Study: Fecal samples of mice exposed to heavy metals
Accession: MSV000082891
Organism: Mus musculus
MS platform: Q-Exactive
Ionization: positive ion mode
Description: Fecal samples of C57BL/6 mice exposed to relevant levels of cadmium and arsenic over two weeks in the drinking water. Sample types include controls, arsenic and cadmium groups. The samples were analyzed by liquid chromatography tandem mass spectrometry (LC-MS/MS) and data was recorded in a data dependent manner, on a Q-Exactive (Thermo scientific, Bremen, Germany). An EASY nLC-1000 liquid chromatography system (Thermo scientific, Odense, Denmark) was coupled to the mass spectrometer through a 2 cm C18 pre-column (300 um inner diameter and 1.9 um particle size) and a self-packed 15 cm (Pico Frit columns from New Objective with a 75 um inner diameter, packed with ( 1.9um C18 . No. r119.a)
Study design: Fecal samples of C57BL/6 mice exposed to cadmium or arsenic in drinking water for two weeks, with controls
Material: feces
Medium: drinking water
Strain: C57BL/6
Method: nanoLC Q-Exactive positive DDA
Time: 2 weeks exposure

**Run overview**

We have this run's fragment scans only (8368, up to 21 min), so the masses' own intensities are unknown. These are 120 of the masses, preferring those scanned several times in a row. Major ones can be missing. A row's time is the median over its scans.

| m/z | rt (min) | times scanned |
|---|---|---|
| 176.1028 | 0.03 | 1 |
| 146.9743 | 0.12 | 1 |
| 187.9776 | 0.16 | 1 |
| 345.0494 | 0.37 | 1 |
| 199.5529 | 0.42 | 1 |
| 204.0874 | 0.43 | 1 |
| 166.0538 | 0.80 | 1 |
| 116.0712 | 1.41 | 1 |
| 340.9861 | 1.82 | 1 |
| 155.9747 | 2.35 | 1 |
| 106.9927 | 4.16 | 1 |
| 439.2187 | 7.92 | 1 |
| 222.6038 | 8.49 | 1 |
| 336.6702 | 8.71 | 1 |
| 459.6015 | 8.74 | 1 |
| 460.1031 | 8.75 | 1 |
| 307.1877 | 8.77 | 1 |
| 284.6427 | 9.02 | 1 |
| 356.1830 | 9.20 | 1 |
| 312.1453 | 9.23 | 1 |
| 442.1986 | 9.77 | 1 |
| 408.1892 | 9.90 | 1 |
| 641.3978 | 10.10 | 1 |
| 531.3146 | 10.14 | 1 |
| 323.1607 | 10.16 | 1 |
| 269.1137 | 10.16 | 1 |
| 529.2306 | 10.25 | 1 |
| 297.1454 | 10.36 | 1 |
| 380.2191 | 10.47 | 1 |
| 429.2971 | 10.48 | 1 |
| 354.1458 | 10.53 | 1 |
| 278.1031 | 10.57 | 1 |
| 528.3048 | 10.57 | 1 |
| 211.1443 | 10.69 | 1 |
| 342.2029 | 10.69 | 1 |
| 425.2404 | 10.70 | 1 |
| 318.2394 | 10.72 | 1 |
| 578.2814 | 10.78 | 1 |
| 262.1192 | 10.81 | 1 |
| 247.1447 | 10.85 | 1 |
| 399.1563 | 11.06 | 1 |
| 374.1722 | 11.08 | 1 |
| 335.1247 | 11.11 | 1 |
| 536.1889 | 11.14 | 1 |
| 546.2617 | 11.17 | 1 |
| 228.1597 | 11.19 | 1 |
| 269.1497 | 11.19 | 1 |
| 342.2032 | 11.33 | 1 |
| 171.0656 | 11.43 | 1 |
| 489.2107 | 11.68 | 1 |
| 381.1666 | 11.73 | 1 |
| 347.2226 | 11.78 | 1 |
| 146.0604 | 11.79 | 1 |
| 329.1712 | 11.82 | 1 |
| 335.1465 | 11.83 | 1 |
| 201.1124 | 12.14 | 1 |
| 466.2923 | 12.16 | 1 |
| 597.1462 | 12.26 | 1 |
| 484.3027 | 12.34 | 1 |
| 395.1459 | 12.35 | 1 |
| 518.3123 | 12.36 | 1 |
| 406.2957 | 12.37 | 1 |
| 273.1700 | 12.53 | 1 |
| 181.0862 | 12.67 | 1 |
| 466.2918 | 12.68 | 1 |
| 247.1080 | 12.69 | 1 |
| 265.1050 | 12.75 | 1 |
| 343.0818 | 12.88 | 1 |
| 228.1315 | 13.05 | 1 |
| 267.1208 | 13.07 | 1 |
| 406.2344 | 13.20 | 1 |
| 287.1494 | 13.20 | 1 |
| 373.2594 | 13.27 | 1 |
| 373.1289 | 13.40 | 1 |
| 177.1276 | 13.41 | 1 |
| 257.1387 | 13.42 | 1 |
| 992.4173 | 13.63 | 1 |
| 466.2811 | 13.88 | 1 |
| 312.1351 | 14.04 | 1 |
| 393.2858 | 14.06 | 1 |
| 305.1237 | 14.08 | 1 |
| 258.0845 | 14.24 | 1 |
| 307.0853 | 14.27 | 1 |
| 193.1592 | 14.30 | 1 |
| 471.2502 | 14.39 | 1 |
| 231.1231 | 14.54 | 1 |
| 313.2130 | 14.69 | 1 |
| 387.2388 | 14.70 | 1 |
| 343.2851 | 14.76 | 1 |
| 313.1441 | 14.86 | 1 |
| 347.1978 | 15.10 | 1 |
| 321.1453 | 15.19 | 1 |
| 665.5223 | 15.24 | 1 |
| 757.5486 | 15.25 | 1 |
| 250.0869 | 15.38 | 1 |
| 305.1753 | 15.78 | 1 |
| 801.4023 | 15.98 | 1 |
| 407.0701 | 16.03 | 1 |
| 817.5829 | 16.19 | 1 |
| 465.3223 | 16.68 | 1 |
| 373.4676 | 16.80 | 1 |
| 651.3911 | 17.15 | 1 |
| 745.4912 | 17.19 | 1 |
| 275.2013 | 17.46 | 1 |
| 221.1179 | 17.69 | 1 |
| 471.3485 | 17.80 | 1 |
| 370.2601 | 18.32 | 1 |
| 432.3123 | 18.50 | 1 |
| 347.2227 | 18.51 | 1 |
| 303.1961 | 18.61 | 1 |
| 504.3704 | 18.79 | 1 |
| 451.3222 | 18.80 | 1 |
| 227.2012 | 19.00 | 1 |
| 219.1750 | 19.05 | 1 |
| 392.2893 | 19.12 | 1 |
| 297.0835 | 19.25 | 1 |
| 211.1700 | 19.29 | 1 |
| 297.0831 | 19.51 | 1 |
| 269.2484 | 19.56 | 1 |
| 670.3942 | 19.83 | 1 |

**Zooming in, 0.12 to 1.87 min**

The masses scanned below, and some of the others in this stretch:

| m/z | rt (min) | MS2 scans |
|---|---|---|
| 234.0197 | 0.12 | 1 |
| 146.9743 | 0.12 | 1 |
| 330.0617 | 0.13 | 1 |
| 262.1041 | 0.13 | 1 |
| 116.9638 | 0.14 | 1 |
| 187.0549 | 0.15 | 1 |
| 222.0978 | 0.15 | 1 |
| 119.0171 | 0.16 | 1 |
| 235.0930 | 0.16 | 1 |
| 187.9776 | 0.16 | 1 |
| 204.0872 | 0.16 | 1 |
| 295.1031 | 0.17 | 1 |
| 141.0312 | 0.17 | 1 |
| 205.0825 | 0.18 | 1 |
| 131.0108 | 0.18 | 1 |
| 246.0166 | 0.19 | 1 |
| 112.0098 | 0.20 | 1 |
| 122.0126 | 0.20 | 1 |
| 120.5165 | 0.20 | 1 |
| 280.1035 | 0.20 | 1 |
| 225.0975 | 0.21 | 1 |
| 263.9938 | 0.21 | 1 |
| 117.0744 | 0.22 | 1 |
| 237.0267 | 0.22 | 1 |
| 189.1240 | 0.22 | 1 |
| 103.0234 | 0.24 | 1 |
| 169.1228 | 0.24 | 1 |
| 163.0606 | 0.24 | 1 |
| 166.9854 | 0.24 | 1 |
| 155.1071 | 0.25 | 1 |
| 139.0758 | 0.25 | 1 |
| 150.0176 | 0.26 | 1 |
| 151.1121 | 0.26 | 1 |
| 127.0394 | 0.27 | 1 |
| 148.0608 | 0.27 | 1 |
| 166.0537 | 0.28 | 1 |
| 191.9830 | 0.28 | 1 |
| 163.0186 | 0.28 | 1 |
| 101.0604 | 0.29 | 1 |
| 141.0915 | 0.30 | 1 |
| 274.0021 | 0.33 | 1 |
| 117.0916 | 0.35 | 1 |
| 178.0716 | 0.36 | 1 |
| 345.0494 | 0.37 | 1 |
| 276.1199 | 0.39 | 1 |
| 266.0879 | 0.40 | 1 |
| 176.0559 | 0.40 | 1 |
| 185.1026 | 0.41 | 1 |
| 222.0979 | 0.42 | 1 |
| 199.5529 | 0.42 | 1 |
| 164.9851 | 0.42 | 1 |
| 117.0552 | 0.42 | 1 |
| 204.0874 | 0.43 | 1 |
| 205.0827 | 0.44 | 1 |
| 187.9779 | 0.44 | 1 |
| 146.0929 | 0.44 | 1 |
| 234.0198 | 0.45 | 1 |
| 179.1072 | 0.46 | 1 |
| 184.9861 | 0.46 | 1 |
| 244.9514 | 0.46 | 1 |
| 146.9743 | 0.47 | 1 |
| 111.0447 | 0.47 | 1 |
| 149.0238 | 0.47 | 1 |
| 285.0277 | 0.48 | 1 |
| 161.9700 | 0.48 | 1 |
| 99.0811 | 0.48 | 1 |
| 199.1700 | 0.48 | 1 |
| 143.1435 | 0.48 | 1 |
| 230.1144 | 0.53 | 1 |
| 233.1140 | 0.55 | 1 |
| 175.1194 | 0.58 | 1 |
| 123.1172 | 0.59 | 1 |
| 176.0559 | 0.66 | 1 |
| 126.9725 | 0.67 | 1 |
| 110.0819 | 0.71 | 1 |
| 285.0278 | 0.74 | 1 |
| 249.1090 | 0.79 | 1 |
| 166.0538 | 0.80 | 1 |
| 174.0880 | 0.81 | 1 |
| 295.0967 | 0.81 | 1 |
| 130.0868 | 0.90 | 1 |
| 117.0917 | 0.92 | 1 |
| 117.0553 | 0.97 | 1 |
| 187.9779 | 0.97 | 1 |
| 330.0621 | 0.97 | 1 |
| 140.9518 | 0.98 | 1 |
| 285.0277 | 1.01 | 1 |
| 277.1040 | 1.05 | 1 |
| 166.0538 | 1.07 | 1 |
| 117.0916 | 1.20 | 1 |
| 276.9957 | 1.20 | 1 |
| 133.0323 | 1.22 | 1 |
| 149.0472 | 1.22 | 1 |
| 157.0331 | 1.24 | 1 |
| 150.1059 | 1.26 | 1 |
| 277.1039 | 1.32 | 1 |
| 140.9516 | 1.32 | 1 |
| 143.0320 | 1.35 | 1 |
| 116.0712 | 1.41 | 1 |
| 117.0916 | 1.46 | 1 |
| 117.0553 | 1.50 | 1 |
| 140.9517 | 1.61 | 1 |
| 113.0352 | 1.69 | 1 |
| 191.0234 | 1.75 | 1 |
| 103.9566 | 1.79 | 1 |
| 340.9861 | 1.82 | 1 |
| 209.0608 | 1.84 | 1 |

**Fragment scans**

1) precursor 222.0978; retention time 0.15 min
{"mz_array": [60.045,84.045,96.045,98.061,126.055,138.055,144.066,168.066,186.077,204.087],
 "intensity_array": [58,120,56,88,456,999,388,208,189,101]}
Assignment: [M+H]+, C8H15NO6, CC(=O)NC1C(O)OC(CO)C(O)C1O, N-acetylglucosamine [level 2] Alternative with the same formula: N-Acetyl-D-Mannosamine (CC(O)=NC(C=O)C(O)C(O)C(O)CO).
Fragment ions: 60.045 C2H6NO+; 84.045 C4H6NO+; 96.045 C5H6NO+; 98.061 C5H8NO+; 126.055 C6H8NO2+; 138.055 C7H8NO2+; 144.066 C6H10NO3+ loss of C2H6O3; 168.066 C8H10NO3+ loss of 3 H2O; 186.077 C8H12NO4+ loss of 2 H2O; 204.087 C8H14NO5+ loss of H2O

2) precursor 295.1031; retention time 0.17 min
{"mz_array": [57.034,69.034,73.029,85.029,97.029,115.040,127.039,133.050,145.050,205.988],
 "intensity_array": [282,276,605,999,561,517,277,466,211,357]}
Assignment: The ion is C11H19O9+.
Fragment ions: 57.034 C3H5O+; 69.034 C4H5O+; 73.029 C3H5O2+; 85.029 C4H5O2+; 97.029 C5H5O2+; 115.040 C5H7O3+; 127.039 C6H7O3+; 133.050 C5H9O4+; 145.050 C6H9O4+

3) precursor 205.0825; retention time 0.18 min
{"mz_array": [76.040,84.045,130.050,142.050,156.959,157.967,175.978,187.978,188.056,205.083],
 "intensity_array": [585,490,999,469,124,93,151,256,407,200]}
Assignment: Ion C7H13N2O5+, likely [M+H]+ of C7H12N2O5; structure open. Likely class: Carboxylic acids and derivatives.
Fragment ions: 76.040 C2H6NO2+; 84.045 C4H6NO+; 130.050 C5H8NO3+ loss of C2H5NO2; 142.050 C6H8NO3+ loss of CH5NO2; 188.056 C7H10NO5+ loss of NH3; 205.083 C7H13N2O5+ (precursor)
Structure candidates for C7H12N2O5 [M+H]+, most likely first: Glutamylglycine, NC(CCC(=O)NCC(=O)O)C(=O)O, p=20%; something else, p=80%

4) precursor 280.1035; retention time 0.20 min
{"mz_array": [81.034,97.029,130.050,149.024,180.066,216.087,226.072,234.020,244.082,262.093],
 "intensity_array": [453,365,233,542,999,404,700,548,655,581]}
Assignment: Ion C10H18NO8+, likely [M+H]+ of C10H17NO8; structure open.
Fragment ions: 81.034 C5H5O+; 97.029 C5H5O2+; 130.050 C5H8NO3+; 149.024 C8H5O3+; 180.066 C9H10NO3+; 216.087 C9H14NO5+ loss of CH2O2 + H2O; 226.072 C10H12NO5+ loss of 3 H2O; 244.082 C10H14NO6+ loss of 2 H2O; 262.093 C10H16NO7+ loss of H2O
Structure candidates for C10H17NO8 [M+H]+, most likely first: O=C(O)CCC(NCC(=O)C(O)C(O)CO)C(=O)O (in silico), p=5%; NC(CCC(=O)O)C(=O)OCC1OC(O)C(O)C1O, p=3%; O=C(O)CCC(NCC1(O)OCC(O)C1O)C(=O)O (in silico), p=3%; something else, p=89%

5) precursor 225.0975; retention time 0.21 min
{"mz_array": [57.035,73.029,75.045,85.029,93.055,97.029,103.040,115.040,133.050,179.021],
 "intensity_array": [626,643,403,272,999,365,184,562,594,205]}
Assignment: Ion C8H17O7+, likely [M+H]+ of C8H16O7; structure open. Likely class: Glycerolipids.
Fragment ions: 57.035 C3H5O+; 73.029 C3H5O2+; 75.045 C3H7O2+; 85.029 C4H5O2+; 93.055 C3H9O3+; 97.029 C5H5O2+; 103.040 C4H7O3+; 115.040 C5H7O3+; 133.050 C5H9O4+ loss of C3H8O3
Structure candidates for C8H16O7 [M+H]+, most likely first: 2-(2,3-dihydroxypropoxy)-5-(hydroxymethyl)oxolane-3,4-diol, OCC(O)COC1OC(CO)C(O)C1O, p=20%; 2-(2,3-dihydroxypropoxy)oxane-3,4,5-triol, OCC(O)COC1OCC(O)C(O)C1O, p=10%; 2-(1,3-dihydroxypropan-2-yloxy)oxane-3,4,5-triol, OCC(CO)OC1OCC(O)C(O)C1O, p=5%; something else, p=65%

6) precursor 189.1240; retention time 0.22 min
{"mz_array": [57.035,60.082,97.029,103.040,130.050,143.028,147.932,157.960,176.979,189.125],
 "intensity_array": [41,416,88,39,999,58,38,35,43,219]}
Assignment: The ion is C8H17N2O3+.
Fragment ions: 57.035 C3H5O+; 60.082 C3H10N+; 97.029 C5H5O2+; 130.050 C5H8NO3+ loss of C3H9N; 189.125 C8H17N2O3+ (precursor)

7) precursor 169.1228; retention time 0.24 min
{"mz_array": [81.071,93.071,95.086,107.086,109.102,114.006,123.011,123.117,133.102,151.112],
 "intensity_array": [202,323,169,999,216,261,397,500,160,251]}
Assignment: Ion C10H17O2+, likely [M+H]+ of C10H16O2; structure open.
Fragment ions: 81.071 C6H9+ loss of C4H8O2; 93.071 C7H9+ loss of C3H8O2; 95.086 C7H11+ loss of C3H6O2; 107.086 C8H11+ loss of C2H6O2; 109.102 C8H13+ loss of C2H4O2; 123.117 C9H15+ loss of CH2O2; 133.102 C10H13+ loss of 2 H2O; 151.112 C10H15O+ loss of H2O

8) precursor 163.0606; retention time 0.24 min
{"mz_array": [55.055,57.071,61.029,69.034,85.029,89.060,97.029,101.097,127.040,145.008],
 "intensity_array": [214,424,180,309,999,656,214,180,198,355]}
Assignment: The ion is C6H11O5+.
Fragment ions: 55.055 C4H7+; 57.071 C4H9+; 61.029 C2H5O2+; 69.034 C4H5O+ loss of C2H6O4; 85.029 C4H5O2+ loss of C2H6O3; 89.060 C4H9O2+ loss of C2H2O3; 97.029 C5H5O2+; 127.040 C6H7O3+ loss of 2 H2O

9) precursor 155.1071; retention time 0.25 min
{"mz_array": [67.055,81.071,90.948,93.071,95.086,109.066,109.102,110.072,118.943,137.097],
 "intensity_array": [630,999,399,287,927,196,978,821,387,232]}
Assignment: Ion C9H15O2+, likely [M+H]+ of C9H14O2; structure open.
Fragment ions: 67.055 C5H7+ loss of C4H8O2; 81.071 C6H9+ loss of C3H6O2; 93.071 C7H9+ loss of C2H6O2; 95.086 C7H11+ loss of C2H4O2; 109.066 C7H9O+ loss of C2H6O; 109.102 C8H13+ loss of CH2O2; 137.097 C9H13O+ loss of H2O
Structure candidates for C9H14O2 [M+H]+, most likely first: 5-pent-1-enyloxolan-2-one, CCCC=CC1CCC(=O)O1, p=20%; something else, p=80%

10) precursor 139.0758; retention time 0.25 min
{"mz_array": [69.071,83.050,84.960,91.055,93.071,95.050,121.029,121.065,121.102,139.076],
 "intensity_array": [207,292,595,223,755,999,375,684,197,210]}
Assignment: The ion is C8H11O2+.
Fragment ions: 69.071 C5H9+ loss of C3H2O2; 83.050 C5H7O+ loss of C3H4O; 91.055 C7H7+ loss of CH4O2; 93.071 C7H9+ loss of CH2O2; 95.050 C6H7O+ loss of C2H4O; 121.065 C8H9O+ loss of H2O; 139.076 C8H11O2+ (precursor)

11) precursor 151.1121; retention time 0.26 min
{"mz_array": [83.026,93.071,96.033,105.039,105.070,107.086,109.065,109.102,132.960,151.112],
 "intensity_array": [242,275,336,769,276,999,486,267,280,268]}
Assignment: The ion is C10H15O+.
Fragment ions: 93.071 C7H9+ loss of C3H6O; 105.070 C8H9+ loss of C2H6O; 107.086 C8H11+ loss of C2H4O; 109.065 C7H9O+ loss of C3H6; 109.102 C8H13+ loss of C2H2O; 151.112 C10H15O+ (precursor)

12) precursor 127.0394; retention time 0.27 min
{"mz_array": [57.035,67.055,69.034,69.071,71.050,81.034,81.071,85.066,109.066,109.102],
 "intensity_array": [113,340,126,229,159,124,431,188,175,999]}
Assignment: Ion formula probably C6H7O3+. Some main peaks are unassigned, so the spectrum may be mixed.

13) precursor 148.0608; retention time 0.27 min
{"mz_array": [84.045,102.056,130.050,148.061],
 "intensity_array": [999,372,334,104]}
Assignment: [M+H]+, C5H9NO4, NC(CCC(=O)O)C(=O)O, glutamic acid [level 2] No standard was run, so an isomer is possible. Class: Carboxylic acids and derivatives.
Fragment ions: 84.045 C4H6NO+ loss of CH2O2 + H2O; 102.056 C4H8NO2+ loss of CH2O2; 130.050 C5H8NO3+ loss of H2O; 148.061 C5H10NO4+ (precursor)

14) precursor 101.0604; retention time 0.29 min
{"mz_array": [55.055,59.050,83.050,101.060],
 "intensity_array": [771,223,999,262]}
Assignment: The ion is C5H9O2+.
Fragment ions: 55.055 C4H7+ loss of CH2O2; 59.050 C3H7O+ loss of C2H2O; 83.050 C5H7O+ loss of H2O; 101.060 C5H9O2+ (precursor)

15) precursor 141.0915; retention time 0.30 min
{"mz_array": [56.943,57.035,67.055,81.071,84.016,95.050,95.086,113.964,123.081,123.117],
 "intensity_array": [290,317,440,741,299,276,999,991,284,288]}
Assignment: Ion C8H13O2+, likely [M+H]+ of C8H12O2; structure open.
Fragment ions: 57.035 C3H5O+ loss of C5H8O; 67.055 C5H7+ loss of C3H6O2; 81.071 C6H9+ loss of C2H4O2; 95.050 C6H7O+ loss of C2H6O; 95.086 C7H11+ loss of CH2O2; 123.081 C8H11O+ loss of H2O

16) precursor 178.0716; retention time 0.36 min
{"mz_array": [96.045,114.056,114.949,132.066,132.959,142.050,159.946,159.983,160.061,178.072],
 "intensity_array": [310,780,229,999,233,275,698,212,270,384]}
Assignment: Ion C6H12NO5+, likely [M+H]+ of C6H11NO5; structure open. Likely class: Carboxylic acids and derivatives.
Fragment ions: 96.045 C5H6NO+; 114.056 C5H8NO2+ loss of CH2O2 + H2O; 132.066 C5H10NO3+ loss of CH2O2; 142.050 C6H8NO3+ loss of 2 H2O; 160.061 C6H10NO4+ loss of H2O; 178.072 C6H12NO5+ (precursor)

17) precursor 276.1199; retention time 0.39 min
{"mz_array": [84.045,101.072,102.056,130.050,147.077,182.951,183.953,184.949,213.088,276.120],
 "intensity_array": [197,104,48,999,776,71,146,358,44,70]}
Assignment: The ion is C10H18N3O6+.
Fragment ions: 84.045 C4H6NO+; 101.072 C4H9N2O+; 102.056 C4H8NO2+; 130.050 C5H8NO3+; 147.077 C5H11N2O3+; 213.088 C9H13N2O4+ loss of CH5NO2; 276.120 C10H18N3O6+ (precursor)

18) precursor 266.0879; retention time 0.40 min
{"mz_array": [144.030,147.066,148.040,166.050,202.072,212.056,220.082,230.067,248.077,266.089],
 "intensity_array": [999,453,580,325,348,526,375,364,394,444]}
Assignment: Ion C9H16NO8+, likely [M+H]+ of C9H15NO8; structure open.
Fragment ions: 144.030 C5H6NO4+; 147.066 C6H11O4+; 148.040 C8H6NO2+; 166.050 C8H8NO3+; 202.072 C8H12NO5+ loss of CH2O2 + H2O; 212.056 C9H10NO5+ loss of 3 H2O; 220.082 C8H14NO6+ loss of CH2O2; 230.067 C9H12NO6+ loss of 2 H2O; 248.077 C9H14NO7+ loss of H2O; 266.089 C9H16NO8+ (precursor)

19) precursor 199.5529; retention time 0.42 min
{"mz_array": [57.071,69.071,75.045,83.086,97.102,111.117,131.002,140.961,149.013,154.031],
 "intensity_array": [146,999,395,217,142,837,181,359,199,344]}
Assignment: Formula: undetermined. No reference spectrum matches.

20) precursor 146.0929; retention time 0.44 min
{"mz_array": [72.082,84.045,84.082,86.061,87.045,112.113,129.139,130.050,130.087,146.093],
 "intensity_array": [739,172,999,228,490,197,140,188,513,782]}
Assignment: Ion formula probably C5H12N3O2+. The call may need more than this one scan.

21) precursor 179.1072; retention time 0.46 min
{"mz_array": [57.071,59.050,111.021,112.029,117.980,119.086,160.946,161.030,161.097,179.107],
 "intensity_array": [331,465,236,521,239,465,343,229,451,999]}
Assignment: Ion C11H15O2+, likely [M+H]+ of C11H14O2; structure open.

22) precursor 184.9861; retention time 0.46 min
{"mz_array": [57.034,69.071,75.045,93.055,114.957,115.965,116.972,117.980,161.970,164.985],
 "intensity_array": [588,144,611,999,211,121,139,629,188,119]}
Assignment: Formula: undetermined. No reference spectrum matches.

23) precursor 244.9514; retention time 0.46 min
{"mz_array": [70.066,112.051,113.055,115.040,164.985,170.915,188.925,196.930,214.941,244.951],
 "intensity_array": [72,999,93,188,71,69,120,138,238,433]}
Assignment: Losses from the precursor: CH2O to 214.941. Formula: undetermined. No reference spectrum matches.

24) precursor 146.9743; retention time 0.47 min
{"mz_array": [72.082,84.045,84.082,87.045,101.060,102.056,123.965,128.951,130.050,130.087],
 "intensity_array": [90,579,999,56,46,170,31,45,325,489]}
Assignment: Formula: undetermined. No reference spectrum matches.

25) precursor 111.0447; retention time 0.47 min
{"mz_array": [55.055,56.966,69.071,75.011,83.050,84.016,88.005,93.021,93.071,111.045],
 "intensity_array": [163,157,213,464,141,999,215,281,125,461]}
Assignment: Ion formula probably C6H7O2+. This scan alone may not settle the call. Some main peaks are unassigned, so the spectrum may be mixed.

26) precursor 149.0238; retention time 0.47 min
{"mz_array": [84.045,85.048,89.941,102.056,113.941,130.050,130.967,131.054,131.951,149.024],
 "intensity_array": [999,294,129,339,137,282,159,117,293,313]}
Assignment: The ion is C8H5O3+. Possibly formed in the source. Some main peaks are unassigned, so the spectrum may be mixed.

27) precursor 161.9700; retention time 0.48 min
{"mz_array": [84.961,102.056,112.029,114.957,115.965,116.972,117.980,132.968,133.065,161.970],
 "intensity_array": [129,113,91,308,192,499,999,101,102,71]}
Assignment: Reads as inorganic or metal-containing ion.

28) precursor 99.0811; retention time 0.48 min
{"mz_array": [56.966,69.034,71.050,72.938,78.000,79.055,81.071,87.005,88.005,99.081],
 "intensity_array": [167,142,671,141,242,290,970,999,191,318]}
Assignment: The ion is C6H11O+.

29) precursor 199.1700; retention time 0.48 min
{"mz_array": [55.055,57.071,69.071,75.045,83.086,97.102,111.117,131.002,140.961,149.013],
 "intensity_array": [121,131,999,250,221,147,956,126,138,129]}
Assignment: The ion is C12H23O2+.
Fragment ions: 55.055 C4H7+; 57.071 C4H9+; 69.071 C5H9+; 75.045 C3H7O2+; 83.086 C6H11+; 97.102 C7H13+; 111.117 C8H15+ loss of C4H8O2

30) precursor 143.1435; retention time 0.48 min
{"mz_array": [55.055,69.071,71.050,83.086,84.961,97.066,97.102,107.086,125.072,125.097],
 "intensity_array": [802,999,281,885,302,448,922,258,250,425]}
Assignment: Ion C9H19O+, likely [M+H]+ of C9H18O; structure open.
Fragment ions: 55.055 C4H7+ loss of C5H12O; 69.071 C5H9+ loss of C4H10O; 71.050 C4H7O+ loss of C5H12; 83.086 C6H11+ loss of C3H8O; 97.102 C7H13+ loss of C2H6O

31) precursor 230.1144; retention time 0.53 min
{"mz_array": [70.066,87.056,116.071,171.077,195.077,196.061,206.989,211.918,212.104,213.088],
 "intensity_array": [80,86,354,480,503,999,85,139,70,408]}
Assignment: The ion is C9H16N3O4+. Likely class: Carboxylic acids and derivatives.
Fragment ions: 70.066 C4H8N+; 87.056 C3H7N2O+; 116.071 C5H10NO2+; 171.077 C7H11N2O3+ loss of C2H5NO; 195.077 C9H11N2O3+ loss of H2O + NH3; 212.104 C9H14N3O3+ loss of H2O; 213.088 C9H13N2O4+ loss of NH3

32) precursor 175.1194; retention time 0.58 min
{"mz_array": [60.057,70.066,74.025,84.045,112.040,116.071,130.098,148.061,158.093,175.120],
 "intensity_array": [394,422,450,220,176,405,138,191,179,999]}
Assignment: Ion C6H15N4O2+, likely [M+H]+ of C6H14N4O2; structure open.
Fragment ions: 70.066 C4H8N+; 74.025 C2H4NO2+; 84.045 C4H6NO+ loss of C2H9N3O; 116.071 C5H10NO2+ loss of CH5N3; 130.098 C5H12N3O+ loss of CH3NO; 158.093 C6H12N3O2+ loss of NH3; 175.120 C6H15N4O2+ (precursor)
Structure candidates for C6H14N4O2 [M+H]+, most likely first: Arginine, NC(N)=NCCCC(N)C(=O)O, p=49%; something else, p=51%

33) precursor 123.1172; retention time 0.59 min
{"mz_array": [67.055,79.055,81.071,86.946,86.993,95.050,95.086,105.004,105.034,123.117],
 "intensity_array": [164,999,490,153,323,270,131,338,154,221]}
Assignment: The ion is C9H15+. Another ion of the same compound would help confirm this.
Fragment ions: 67.055 C5H7+ loss of C4H8; 79.055 C6H7+ loss of C3H8; 81.071 C6H9+ loss of C3H6; 95.086 C7H11+ loss of C2H4; 123.117 C9H15+ (precursor)

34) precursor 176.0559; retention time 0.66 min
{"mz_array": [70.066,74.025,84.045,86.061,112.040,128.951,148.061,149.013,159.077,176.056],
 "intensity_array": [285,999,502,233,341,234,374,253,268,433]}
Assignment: The ion is C6H10NO5+. Likely class: Carboxylic acids and derivatives.
Fragment ions: 70.066 C4H8N+; 74.025 C2H4NO2+; 84.045 C4H6NO+ loss of C2H4O4; 86.061 C4H8NO+ loss of C2H2O4; 112.040 C5H6NO2+ loss of CH2O2 + H2O; 148.061 C5H10NO4+ loss of CO; 176.056 C6H10NO5+ (precursor)

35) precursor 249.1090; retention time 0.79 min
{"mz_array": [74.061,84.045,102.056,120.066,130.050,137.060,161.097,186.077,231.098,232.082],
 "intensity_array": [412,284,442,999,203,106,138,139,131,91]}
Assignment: Ion C9H17N2O6+, likely [M+H]+ of C9H16N2O6; structure open. Likely class: Carboxylic acids and derivatives.
Fragment ions: 74.061 C3H8NO+; 84.045 C4H6NO+; 102.056 C4H8NO2+; 120.066 C4H10NO3+; 130.050 C5H8NO3+; 137.060 C8H9O2+; 186.077 C8H12NO4+ loss of CH5NO2; 231.098 C9H15N2O5+ loss of H2O; 232.082 C9H14NO6+ loss of NH3
Structure candidates for C9H16N2O6 [M+H]+, most likely first: gamma-glutamylthreonine, CC(O)C(NC(=O)CCC(N)C(=O)O)C(=O)O, p=43%; something else, p=57%

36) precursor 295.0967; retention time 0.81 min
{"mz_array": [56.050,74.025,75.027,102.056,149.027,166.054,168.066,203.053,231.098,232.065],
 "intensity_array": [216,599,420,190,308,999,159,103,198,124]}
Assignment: [M+H]+ of C10H18N2O6S; best candidate, uncertain: gamma-Glutamyl-methionine sulfoxide, C[S+]([O-])CCC(NC(=O)CCC(N)C(=O)O)C(=O)O. Likely class: Carboxylic acids and derivatives.
Fragment ions: 56.050 C3H6N+; 74.025 C2H4NO2+; 75.027 C3H7S+; 102.056 C4H8NO2+; 149.027 C5H9O3S+; 166.054 C5H12NO3S+; 168.066 C8H10NO3+; 231.098 C9H15N2O5+ loss of CH4OS; 232.065 C9H14NO4S+ loss of CH5NO2
Structure candidates for C10H18N2O6S [M+H]+, most likely first: gamma-Glutamyl-methionine sulfoxide, C[S+]([O-])CCC(NC(=O)CCC(N)C(=O)O)C(=O)O, p=55%; C[S+]([O-])CCC(NC(=O)C(N)CCC(=O)O)C(=O)O, p=4%; something else, p=41%

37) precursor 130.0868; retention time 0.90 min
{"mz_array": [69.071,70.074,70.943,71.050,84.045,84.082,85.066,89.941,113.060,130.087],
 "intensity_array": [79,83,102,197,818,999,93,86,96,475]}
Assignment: The ion is C6H12NO2+.
Fragment ions: 69.071 C5H9+ loss of CH3NO2; 71.050 C4H7O+ loss of C2H5NO; 84.045 C4H6NO+ loss of C2H6O; 84.082 C5H10N+ loss of CH2O2; 85.066 C5H9O+ loss of CH3NO; 113.060 C6H9O2+ loss of NH3; 130.087 C6H12NO2+ (precursor)

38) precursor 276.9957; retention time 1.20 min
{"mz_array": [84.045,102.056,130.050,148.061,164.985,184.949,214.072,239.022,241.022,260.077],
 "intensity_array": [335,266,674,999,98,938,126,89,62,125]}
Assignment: Formula: undetermined. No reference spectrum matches.

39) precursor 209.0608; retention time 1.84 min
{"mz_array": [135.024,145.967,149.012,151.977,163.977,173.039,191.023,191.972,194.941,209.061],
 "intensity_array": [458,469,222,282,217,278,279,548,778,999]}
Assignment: Losses from the precursor: 2 H2O to 173.039. Formula: undetermined. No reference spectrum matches.

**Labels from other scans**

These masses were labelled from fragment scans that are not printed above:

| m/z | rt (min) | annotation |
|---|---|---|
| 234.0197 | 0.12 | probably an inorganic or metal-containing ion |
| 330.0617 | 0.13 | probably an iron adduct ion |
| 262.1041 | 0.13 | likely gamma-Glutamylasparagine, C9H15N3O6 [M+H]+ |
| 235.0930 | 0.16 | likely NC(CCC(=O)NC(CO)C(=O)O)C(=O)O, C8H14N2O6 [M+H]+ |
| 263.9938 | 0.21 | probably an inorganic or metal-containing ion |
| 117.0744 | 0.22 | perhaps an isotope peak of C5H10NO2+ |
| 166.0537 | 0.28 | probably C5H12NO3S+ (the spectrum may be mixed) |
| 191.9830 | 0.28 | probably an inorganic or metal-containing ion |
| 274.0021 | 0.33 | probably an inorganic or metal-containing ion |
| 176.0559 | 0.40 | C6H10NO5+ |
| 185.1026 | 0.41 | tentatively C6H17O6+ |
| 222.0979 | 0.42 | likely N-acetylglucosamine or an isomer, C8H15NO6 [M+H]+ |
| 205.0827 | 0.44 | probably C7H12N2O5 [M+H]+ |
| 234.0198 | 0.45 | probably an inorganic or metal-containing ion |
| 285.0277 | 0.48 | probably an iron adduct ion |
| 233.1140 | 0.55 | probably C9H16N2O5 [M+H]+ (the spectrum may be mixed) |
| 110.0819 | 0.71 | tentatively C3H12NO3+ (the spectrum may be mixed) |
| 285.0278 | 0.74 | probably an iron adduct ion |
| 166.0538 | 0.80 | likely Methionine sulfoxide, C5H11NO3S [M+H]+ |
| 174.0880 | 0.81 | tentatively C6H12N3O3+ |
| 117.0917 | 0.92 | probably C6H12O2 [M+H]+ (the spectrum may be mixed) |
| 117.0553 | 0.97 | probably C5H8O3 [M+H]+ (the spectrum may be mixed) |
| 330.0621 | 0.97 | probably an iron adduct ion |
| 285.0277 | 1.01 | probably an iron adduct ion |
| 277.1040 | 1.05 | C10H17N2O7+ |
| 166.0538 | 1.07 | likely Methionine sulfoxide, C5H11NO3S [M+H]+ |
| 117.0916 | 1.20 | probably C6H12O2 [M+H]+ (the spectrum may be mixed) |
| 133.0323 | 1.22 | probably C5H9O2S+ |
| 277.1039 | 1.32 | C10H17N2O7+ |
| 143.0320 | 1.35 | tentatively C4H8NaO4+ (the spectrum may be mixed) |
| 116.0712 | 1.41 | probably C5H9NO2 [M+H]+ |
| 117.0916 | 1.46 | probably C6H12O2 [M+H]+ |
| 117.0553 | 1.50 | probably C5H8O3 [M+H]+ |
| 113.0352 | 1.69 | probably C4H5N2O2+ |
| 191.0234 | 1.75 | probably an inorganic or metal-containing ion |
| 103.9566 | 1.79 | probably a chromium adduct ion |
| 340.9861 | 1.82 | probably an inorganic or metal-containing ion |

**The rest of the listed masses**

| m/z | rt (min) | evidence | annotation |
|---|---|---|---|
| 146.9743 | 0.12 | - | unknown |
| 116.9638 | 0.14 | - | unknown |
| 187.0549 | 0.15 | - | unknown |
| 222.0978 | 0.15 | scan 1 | putatively N-acetylglucosamine or an isomer, C8H15NO6 [M+H]+ |
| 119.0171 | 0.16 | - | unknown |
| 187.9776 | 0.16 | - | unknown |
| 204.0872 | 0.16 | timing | probably [M+H-H2O]+ of the molecule that gives 222.0978 (putatively N-acetylglucosamine or an isomer) |
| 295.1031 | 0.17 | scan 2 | C11H19O9+ |
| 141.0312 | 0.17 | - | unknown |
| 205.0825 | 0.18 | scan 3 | probably C7H12N2O5 [M+H]+ |
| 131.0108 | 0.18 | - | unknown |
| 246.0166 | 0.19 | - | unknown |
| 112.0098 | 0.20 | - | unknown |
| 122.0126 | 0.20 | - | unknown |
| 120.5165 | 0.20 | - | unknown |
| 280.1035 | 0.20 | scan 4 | probably C10H17NO8 [M+H]+ |
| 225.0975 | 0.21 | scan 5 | probably C8H16O7 [M+H]+ |
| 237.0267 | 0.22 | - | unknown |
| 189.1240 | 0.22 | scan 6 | C8H17N2O3+ |
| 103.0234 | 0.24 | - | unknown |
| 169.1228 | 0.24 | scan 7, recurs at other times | probably C10H16O2 [M+H]+ (perhaps background, or a peak's tail) |
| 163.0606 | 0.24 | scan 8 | C6H11O5+ |
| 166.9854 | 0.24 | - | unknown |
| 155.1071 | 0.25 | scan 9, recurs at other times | probably C9H14O2 [M+H]+ (perhaps background, or a peak's tail) |
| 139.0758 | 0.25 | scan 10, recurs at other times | C8H11O2+ (perhaps background, or a peak's tail) |
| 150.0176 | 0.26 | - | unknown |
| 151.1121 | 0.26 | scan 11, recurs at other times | C10H15O+ (perhaps background, or a peak's tail) |
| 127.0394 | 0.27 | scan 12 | tentatively C6H7O3+ (the spectrum may be mixed) |
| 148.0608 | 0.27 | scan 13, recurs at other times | putatively glutamic acid, C5H9NO4 [M+H]+ (perhaps background, or a peak's tail) |
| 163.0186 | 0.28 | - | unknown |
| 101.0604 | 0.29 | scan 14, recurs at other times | C5H9O2+ (perhaps background, or a peak's tail) |
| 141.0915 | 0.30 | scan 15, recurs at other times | probably C8H12O2 [M+H]+ (perhaps background, or a peak's tail) |
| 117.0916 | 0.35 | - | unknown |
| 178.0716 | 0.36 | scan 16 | probably C6H11NO5 [M+H]+ |
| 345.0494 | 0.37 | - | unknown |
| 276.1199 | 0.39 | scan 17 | C10H18N3O6+ |
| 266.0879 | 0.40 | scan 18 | probably C9H15NO8 [M+H]+ |
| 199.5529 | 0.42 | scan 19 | unknown |
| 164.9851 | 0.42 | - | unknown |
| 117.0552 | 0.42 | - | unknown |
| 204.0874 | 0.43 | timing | probably [M+H-H2O]+ of the molecule that gives 222.0979 (likely N-acetylglucosamine or an isomer) |
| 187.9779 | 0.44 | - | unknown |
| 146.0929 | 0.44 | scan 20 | tentatively C5H12N3O2+ |
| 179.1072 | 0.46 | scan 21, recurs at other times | probably C11H14O2 [M+H]+ (perhaps background, or a peak's tail) |
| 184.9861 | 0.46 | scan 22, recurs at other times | unknown (perhaps background, or a peak's tail) |
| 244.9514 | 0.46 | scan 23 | unknown |
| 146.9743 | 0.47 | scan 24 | unknown |
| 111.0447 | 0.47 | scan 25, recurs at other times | tentatively C6H7O2+ (the spectrum may be mixed) (perhaps background, or a peak's tail) |
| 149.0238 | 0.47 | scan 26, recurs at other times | probably C8H5O3+ (the spectrum may be mixed) (perhaps background, or a peak's tail) |
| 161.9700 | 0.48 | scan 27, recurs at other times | probably an inorganic or metal-containing ion (perhaps background, or a peak's tail) |
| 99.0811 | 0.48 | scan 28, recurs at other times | probably C6H11O+ (perhaps background, or a peak's tail) |
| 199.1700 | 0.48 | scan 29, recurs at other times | C12H23O2+ (perhaps background, or a peak's tail) |
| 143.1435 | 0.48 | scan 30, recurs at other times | probably C9H18O [M+H]+ (perhaps background, or a peak's tail) |
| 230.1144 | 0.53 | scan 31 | C9H16N3O4+ |
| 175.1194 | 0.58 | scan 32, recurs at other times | probably C6H14N4O2 [M+H]+ (perhaps background, or a peak's tail) |
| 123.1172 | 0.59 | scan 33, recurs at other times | probably C9H15+ (perhaps background, or a peak's tail) |
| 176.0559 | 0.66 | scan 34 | C6H10NO5+ |
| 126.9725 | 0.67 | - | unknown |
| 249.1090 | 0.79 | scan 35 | probably C9H16N2O6 [M+H]+ |
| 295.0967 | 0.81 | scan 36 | tentatively gamma-Glutamyl-methionine sulfoxide, C10H18N2O6S [M+H]+ |
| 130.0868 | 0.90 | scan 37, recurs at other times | C6H12NO2+ (perhaps background, or a peak's tail) |
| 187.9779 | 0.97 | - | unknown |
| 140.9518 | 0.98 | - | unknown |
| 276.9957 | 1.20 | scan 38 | unknown |
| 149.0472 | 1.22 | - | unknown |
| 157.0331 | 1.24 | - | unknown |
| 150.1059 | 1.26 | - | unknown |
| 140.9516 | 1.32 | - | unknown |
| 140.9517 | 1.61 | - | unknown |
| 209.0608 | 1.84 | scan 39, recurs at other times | unknown (perhaps background, or a peak's tail) |

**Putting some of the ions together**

- At 0.15 min, 2 masses probably come from one molecule, putatively N-acetylglucosamine or an isomer (C8H15NO6): 222.0978 [M+H]+ and 204.0872 [M+H-H2O]+.
- At 0.42 min, 2 masses probably come from one molecule, likely N-acetylglucosamine or an isomer (C8H15NO6): 222.0979 [M+H]+ and 204.0874 [M+H-H2O]+.